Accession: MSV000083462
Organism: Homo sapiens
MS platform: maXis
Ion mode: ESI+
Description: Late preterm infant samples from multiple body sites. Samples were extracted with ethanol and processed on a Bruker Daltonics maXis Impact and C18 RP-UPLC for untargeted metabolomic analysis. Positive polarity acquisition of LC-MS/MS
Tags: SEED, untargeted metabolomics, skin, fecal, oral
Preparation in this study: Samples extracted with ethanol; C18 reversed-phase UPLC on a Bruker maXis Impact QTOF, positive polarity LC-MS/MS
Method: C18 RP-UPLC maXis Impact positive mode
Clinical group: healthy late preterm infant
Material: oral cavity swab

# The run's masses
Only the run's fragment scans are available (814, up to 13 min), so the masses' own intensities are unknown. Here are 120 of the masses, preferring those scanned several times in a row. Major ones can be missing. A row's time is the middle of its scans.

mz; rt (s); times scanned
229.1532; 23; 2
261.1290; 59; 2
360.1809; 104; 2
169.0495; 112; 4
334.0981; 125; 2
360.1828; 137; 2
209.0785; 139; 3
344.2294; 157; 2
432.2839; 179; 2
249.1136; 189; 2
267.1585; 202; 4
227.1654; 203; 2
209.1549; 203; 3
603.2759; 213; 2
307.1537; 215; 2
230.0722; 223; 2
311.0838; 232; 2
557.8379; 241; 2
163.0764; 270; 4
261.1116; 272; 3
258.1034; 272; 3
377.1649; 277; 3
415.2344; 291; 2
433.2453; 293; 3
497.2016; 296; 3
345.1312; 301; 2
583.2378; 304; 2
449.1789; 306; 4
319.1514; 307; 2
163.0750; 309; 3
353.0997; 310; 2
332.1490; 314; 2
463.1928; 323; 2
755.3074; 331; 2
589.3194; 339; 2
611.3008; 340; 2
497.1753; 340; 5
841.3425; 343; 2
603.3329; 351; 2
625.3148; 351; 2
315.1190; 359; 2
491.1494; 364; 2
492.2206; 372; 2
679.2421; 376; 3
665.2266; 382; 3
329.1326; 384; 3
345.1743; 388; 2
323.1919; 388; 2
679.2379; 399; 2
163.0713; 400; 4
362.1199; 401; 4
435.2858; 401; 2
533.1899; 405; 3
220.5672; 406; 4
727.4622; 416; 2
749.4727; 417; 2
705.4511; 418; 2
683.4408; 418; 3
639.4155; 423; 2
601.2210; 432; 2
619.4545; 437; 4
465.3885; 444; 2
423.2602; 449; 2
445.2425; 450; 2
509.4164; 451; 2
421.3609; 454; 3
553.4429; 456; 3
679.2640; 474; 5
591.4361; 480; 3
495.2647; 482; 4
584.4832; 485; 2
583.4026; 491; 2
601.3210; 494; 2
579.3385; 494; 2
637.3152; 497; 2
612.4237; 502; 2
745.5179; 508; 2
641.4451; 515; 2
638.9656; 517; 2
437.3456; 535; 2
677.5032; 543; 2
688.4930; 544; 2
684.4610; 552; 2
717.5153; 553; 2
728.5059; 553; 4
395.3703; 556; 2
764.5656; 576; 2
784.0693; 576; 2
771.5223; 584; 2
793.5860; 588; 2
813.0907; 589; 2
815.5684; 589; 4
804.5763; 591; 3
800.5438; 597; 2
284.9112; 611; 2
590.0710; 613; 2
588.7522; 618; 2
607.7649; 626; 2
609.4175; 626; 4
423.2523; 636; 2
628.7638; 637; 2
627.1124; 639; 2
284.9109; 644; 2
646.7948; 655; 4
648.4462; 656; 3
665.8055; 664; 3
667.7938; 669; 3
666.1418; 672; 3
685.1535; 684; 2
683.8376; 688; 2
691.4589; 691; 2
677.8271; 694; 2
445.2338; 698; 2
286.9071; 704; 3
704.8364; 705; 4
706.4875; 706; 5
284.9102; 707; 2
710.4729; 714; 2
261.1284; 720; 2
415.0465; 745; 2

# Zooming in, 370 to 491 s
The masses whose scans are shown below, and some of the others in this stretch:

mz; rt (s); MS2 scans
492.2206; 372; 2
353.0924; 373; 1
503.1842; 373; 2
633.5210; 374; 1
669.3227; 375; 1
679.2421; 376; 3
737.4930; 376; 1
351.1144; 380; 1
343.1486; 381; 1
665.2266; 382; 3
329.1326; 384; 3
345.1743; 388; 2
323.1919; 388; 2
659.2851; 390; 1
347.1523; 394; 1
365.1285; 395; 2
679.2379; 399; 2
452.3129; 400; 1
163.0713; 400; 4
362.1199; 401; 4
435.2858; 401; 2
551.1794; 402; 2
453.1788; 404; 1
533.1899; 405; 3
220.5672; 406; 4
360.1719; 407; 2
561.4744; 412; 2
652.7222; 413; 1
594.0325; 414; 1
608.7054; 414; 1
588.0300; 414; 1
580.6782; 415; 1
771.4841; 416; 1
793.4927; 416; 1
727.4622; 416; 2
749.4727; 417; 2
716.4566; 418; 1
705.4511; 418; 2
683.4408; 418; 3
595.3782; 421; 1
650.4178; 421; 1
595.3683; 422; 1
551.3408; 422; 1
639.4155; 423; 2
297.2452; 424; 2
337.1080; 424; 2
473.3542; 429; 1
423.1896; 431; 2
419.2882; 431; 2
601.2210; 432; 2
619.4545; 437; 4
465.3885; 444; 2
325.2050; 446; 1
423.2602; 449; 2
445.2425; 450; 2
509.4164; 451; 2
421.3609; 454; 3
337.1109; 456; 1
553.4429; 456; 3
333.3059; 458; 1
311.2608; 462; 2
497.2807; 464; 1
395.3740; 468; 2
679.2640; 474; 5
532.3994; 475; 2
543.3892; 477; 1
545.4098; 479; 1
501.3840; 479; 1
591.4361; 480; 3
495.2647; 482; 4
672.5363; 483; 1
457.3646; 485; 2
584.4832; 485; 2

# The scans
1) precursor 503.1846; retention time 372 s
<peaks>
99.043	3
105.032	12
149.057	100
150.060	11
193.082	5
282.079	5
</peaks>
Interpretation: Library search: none. Formula candidates: C25H31N2O7S+ 0.11.

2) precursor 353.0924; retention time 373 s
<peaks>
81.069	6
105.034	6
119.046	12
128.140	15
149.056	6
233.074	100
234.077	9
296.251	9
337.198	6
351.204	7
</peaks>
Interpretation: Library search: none. Formula candidates: C14H17N4O5S+ 0.14.

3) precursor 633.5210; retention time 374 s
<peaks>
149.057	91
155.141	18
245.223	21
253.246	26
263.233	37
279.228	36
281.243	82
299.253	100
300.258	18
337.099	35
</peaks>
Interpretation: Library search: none. No formula scored well.

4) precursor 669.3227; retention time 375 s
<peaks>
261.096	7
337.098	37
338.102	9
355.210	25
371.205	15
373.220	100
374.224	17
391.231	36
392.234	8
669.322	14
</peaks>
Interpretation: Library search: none. Formula candidates: C37H50O9P+ 0.22.

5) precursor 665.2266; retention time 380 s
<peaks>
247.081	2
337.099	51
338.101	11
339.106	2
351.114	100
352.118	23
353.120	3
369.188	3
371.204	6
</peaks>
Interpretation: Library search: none. Formula candidates: C35H37O13+ 0.18.

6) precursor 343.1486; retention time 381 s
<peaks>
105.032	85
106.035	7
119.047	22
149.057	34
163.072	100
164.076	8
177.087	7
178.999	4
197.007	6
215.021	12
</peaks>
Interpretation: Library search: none. Formula candidates: C15H23N2O7+ 0.11.

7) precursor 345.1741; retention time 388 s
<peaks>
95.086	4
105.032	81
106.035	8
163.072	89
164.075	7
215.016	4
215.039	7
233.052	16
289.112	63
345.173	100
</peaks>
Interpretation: Tentative composition C20H25O5+. This spectrum alone may not be enough to confirm it. Some main peaks are unassigned, so the spectrum may be mixed.

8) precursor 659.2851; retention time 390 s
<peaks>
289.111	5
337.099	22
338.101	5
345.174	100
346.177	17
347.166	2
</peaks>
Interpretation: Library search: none. Formula candidates: C38H43O10+ 0.18.

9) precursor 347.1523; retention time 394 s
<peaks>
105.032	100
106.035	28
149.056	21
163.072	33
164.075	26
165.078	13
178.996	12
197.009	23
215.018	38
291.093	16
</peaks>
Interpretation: Tentative composition C19H23O6+. This spectrum alone may not be enough to confirm it. Some main peaks are unassigned, so the spectrum may be mixed.

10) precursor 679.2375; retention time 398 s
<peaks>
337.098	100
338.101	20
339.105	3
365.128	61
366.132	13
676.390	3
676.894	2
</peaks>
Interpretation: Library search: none. Formula candidates: C36H39O13+ 0.17.

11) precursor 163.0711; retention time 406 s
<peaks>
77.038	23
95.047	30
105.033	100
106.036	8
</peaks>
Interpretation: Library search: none. No formula scored well.

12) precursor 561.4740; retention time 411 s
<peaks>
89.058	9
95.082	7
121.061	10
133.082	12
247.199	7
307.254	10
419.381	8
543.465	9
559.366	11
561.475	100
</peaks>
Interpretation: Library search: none. No formula scored well. Losses from the precursor: H2O to 543.465.

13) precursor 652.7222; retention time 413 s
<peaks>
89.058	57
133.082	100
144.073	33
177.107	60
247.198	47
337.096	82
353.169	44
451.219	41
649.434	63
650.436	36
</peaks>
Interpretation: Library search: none. No formula scored well. Fragments with one fitting formula: 89.058 C4H9O2+.

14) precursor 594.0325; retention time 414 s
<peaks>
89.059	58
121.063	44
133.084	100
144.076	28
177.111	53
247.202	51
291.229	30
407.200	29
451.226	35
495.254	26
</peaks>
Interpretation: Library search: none. No formula scored well. Fragments with one fitting formula: 89.059 C4H9O2+.

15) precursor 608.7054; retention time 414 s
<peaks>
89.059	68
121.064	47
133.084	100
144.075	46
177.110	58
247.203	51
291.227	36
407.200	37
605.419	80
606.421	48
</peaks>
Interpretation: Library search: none. No formula scored well. Fragments with one fitting formula: 144.075 C5H10N3O2+, 89.059 C4H9O2+.

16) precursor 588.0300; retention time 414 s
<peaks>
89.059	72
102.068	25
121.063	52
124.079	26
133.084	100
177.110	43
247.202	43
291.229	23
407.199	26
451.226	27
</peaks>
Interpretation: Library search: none. No formula scored well. Fragments with one fitting formula: 89.059 C4H9O2+.

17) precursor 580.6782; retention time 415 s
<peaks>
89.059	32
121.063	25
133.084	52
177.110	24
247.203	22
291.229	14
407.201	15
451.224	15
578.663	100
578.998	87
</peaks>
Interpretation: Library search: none. No formula scored well. Fragments with one fitting formula: 89.059 C4H9O2+.

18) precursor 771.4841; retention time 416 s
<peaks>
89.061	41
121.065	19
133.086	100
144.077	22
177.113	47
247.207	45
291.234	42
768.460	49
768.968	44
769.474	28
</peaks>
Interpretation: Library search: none. No formula scored well. Fragments with one fitting formula: 89.061 C4H9O2+.

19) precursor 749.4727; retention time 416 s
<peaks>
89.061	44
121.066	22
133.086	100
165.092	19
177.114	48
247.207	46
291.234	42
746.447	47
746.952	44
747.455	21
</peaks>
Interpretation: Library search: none. No formula scored well. Fragments with one fitting formula: 89.061 C4H9O2+.

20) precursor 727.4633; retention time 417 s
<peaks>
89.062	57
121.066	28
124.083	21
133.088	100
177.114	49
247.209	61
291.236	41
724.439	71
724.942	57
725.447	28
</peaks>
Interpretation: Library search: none. No formula scored well. Fragments with one fitting formula: 89.062 C4H9O2+.

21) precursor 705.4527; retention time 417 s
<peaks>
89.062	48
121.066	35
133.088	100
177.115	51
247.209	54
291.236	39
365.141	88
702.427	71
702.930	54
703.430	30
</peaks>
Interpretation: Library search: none. No formula scored well. Fragments with one fitting formula: 89.062 C4H9O2+.

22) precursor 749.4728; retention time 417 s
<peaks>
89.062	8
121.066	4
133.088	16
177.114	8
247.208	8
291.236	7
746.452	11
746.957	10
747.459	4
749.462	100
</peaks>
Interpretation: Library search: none. No formula scored well. Fragments with one fitting formula: 89.062 C4H9O2+.

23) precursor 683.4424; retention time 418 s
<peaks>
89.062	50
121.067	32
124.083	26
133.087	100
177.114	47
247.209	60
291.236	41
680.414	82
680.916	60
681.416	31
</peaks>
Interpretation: Tentative composition C35H64NaO11+. A better scan would help confirm this. Confidence 0.65.
Candidates for C35H64O11 [M+Na]+, with the chance of each:
- CCCCCCCCCc1ccc(OCCOCCOCCOCCOCCOCCOCCOCCOCCOCCO)cc1 (0.36)
- other (0.64)

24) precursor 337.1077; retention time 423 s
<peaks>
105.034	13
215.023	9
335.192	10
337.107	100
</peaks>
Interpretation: Tentative composition C18H18NaO5+. A better scan would help confirm this.

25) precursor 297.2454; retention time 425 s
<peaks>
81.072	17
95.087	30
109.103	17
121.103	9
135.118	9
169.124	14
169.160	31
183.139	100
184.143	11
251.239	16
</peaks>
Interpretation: Assigned ions: 183.139 C11H19O2+, 169.160 C11H21O+, 109.103 C8H13+, 95.087 C7H11+. Ion C18H33O3+, likely [M+H]+ of C18H32O3; structure open. Confidence 0.86.

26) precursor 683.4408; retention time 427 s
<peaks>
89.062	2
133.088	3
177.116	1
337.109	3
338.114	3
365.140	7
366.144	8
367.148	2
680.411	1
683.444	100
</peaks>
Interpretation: Tentative composition C35H64NaO11+. A better scan would help confirm this. Confidence 0.73.
Candidates for C35H64O11 [M+Na]+, with the chance of each:
- CCCCCCCCCc1ccc(OCCOCCOCCOCCOCCOCCOCCOCCOCCOCCO)cc1 (0.36)
- other (0.64)

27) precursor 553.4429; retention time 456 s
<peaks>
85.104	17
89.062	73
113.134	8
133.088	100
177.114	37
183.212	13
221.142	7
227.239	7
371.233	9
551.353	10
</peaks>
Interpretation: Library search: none. No formula scored well. Fragments with one fitting formula: 113.134 C8H17+.

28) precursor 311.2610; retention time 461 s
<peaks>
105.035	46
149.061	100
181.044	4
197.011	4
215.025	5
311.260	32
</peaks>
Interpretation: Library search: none. Formula candidates: C19H35O3+ 0.32.

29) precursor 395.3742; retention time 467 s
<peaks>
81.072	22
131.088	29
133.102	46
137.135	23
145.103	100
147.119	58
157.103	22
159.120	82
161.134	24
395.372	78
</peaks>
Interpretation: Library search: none. No formula scored well. Fragments with one fitting formula: 137.135 C10H17+.

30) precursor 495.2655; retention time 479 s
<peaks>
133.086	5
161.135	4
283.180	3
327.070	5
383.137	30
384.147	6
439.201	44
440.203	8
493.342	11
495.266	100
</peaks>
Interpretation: Peaks explained: 439.201 C26H32O4P+, 383.137 C22H24O4P+, 161.135 C12H17+. [M+H]+ of C30H39O4P; best candidate, uncertain: tris(4-tert-butylphenyl) phosphate, CC(C)(C)c1ccc(OP(=O)(Oc2ccc(C(C)(C)C)cc2)Oc2ccc(C(C)(C)C)cc2)cc1. Confidence 0.63. Class: Organic phosphoric acids and derivatives.
Candidates for C30H39O4P [M+H]+, with the chance of each:
- tris(4-tert-butylphenyl) phosphate, CC(C)(C)c1ccc(OP(=O)(Oc2ccc(C(C)(C)C)cc2)Oc2ccc(C(C)(C)C)cc2)cc1 (0.63)
- Tris(tert-butylphenyl) phosphate, CC(C)(C)c1ccccc1OP(=O)(Oc1ccccc1C(C)(C)C)Oc1ccccc1C(C)(C)C (0.04)
- tris(3-tert-butylphenyl) phosphate, CC(C)(C)c1cccc(OP(=O)(Oc2cccc(C(C)(C)C)c2)Oc2cccc(C(C)(C)C)c2)c1 (0.03)
- other (0.30)

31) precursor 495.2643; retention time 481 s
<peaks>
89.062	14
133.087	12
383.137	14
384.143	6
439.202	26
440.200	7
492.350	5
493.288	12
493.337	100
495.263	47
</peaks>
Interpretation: The ion is C30H40O4P+. A better scan would help confirm this.

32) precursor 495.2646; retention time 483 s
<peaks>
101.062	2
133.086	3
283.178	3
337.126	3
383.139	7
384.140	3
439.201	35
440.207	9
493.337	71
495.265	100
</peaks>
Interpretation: Tentative composition C30H40O4P+. A better scan would help confirm this.

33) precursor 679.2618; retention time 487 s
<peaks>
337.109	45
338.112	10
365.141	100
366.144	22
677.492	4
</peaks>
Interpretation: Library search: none. Formula candidates: C33H43O15+ 0.33.

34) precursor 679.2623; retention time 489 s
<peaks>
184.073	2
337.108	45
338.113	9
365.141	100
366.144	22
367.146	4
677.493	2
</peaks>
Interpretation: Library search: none. Formula candidates: C33H43O15+ 0.41.

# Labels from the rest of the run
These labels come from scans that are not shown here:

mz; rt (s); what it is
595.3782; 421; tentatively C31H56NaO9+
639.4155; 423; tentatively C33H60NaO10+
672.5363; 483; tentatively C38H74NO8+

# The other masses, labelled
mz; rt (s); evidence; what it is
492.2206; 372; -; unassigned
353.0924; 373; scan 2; unassigned
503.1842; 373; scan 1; unassigned
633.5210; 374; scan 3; unassigned
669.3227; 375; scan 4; unassigned
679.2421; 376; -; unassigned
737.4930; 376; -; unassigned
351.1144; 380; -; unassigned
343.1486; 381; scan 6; unassigned
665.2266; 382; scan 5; unassigned
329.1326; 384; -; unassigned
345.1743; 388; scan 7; tentatively C20H25O5+ (the spectrum may be mixed)
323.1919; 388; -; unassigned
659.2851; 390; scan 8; unassigned
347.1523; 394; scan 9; tentatively C19H23O6+ (the spectrum may be mixed)
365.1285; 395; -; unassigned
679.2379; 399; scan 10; unassigned
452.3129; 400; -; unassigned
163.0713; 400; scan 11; unassigned
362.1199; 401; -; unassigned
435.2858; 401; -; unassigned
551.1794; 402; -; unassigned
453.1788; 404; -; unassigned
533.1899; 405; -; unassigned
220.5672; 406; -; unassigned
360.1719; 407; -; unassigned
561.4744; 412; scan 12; unassigned
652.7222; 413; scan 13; unassigned
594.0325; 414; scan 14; unassigned
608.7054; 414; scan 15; unassigned
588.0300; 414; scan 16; unassigned
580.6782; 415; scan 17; unassigned
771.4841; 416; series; probably an ethoxylated polymer, one of a series 44.026 Da apart in neutral mass
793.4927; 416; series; probably an ethoxylated polymer, one of a series 44.026 Da apart in neutral mass
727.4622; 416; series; probably an ethoxylated polymer, one of a series 44.026 Da apart in neutral mass
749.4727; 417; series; probably an ethoxylated polymer, one of a series 44.026 Da apart in neutral mass
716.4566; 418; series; probably an ethoxylated polymer, one of a series 44.026 Da apart in neutral mass
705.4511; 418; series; probably an ethoxylated polymer, one of a series 44.026 Da apart in neutral mass
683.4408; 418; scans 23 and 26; tentatively C35H64NaO11+, in a PEG-type series, so probably a contaminant
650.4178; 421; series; probably an ethoxylated polymer, one of a series 44.026 Da apart in neutral mass
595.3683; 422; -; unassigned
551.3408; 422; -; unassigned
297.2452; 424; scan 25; probably C18H32O3 [M+H]+
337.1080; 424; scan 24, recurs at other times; tentatively C18H18NaO5+ (perhaps background, or a peak's tail)
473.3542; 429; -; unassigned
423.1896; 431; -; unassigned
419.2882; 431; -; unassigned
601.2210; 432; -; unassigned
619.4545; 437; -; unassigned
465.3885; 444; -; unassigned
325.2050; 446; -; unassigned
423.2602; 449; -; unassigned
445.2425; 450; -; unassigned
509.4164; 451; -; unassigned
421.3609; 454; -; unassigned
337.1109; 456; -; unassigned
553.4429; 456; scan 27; unassigned
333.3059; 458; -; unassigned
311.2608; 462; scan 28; unassigned
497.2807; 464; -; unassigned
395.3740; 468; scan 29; unassigned
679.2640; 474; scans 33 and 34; unassigned
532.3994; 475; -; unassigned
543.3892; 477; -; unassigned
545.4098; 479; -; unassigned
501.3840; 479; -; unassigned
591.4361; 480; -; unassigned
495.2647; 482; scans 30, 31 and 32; tentatively tris(4-tert-butylphenyl) phosphate, C30H39O4P [M+H]+, usually a lab contaminant
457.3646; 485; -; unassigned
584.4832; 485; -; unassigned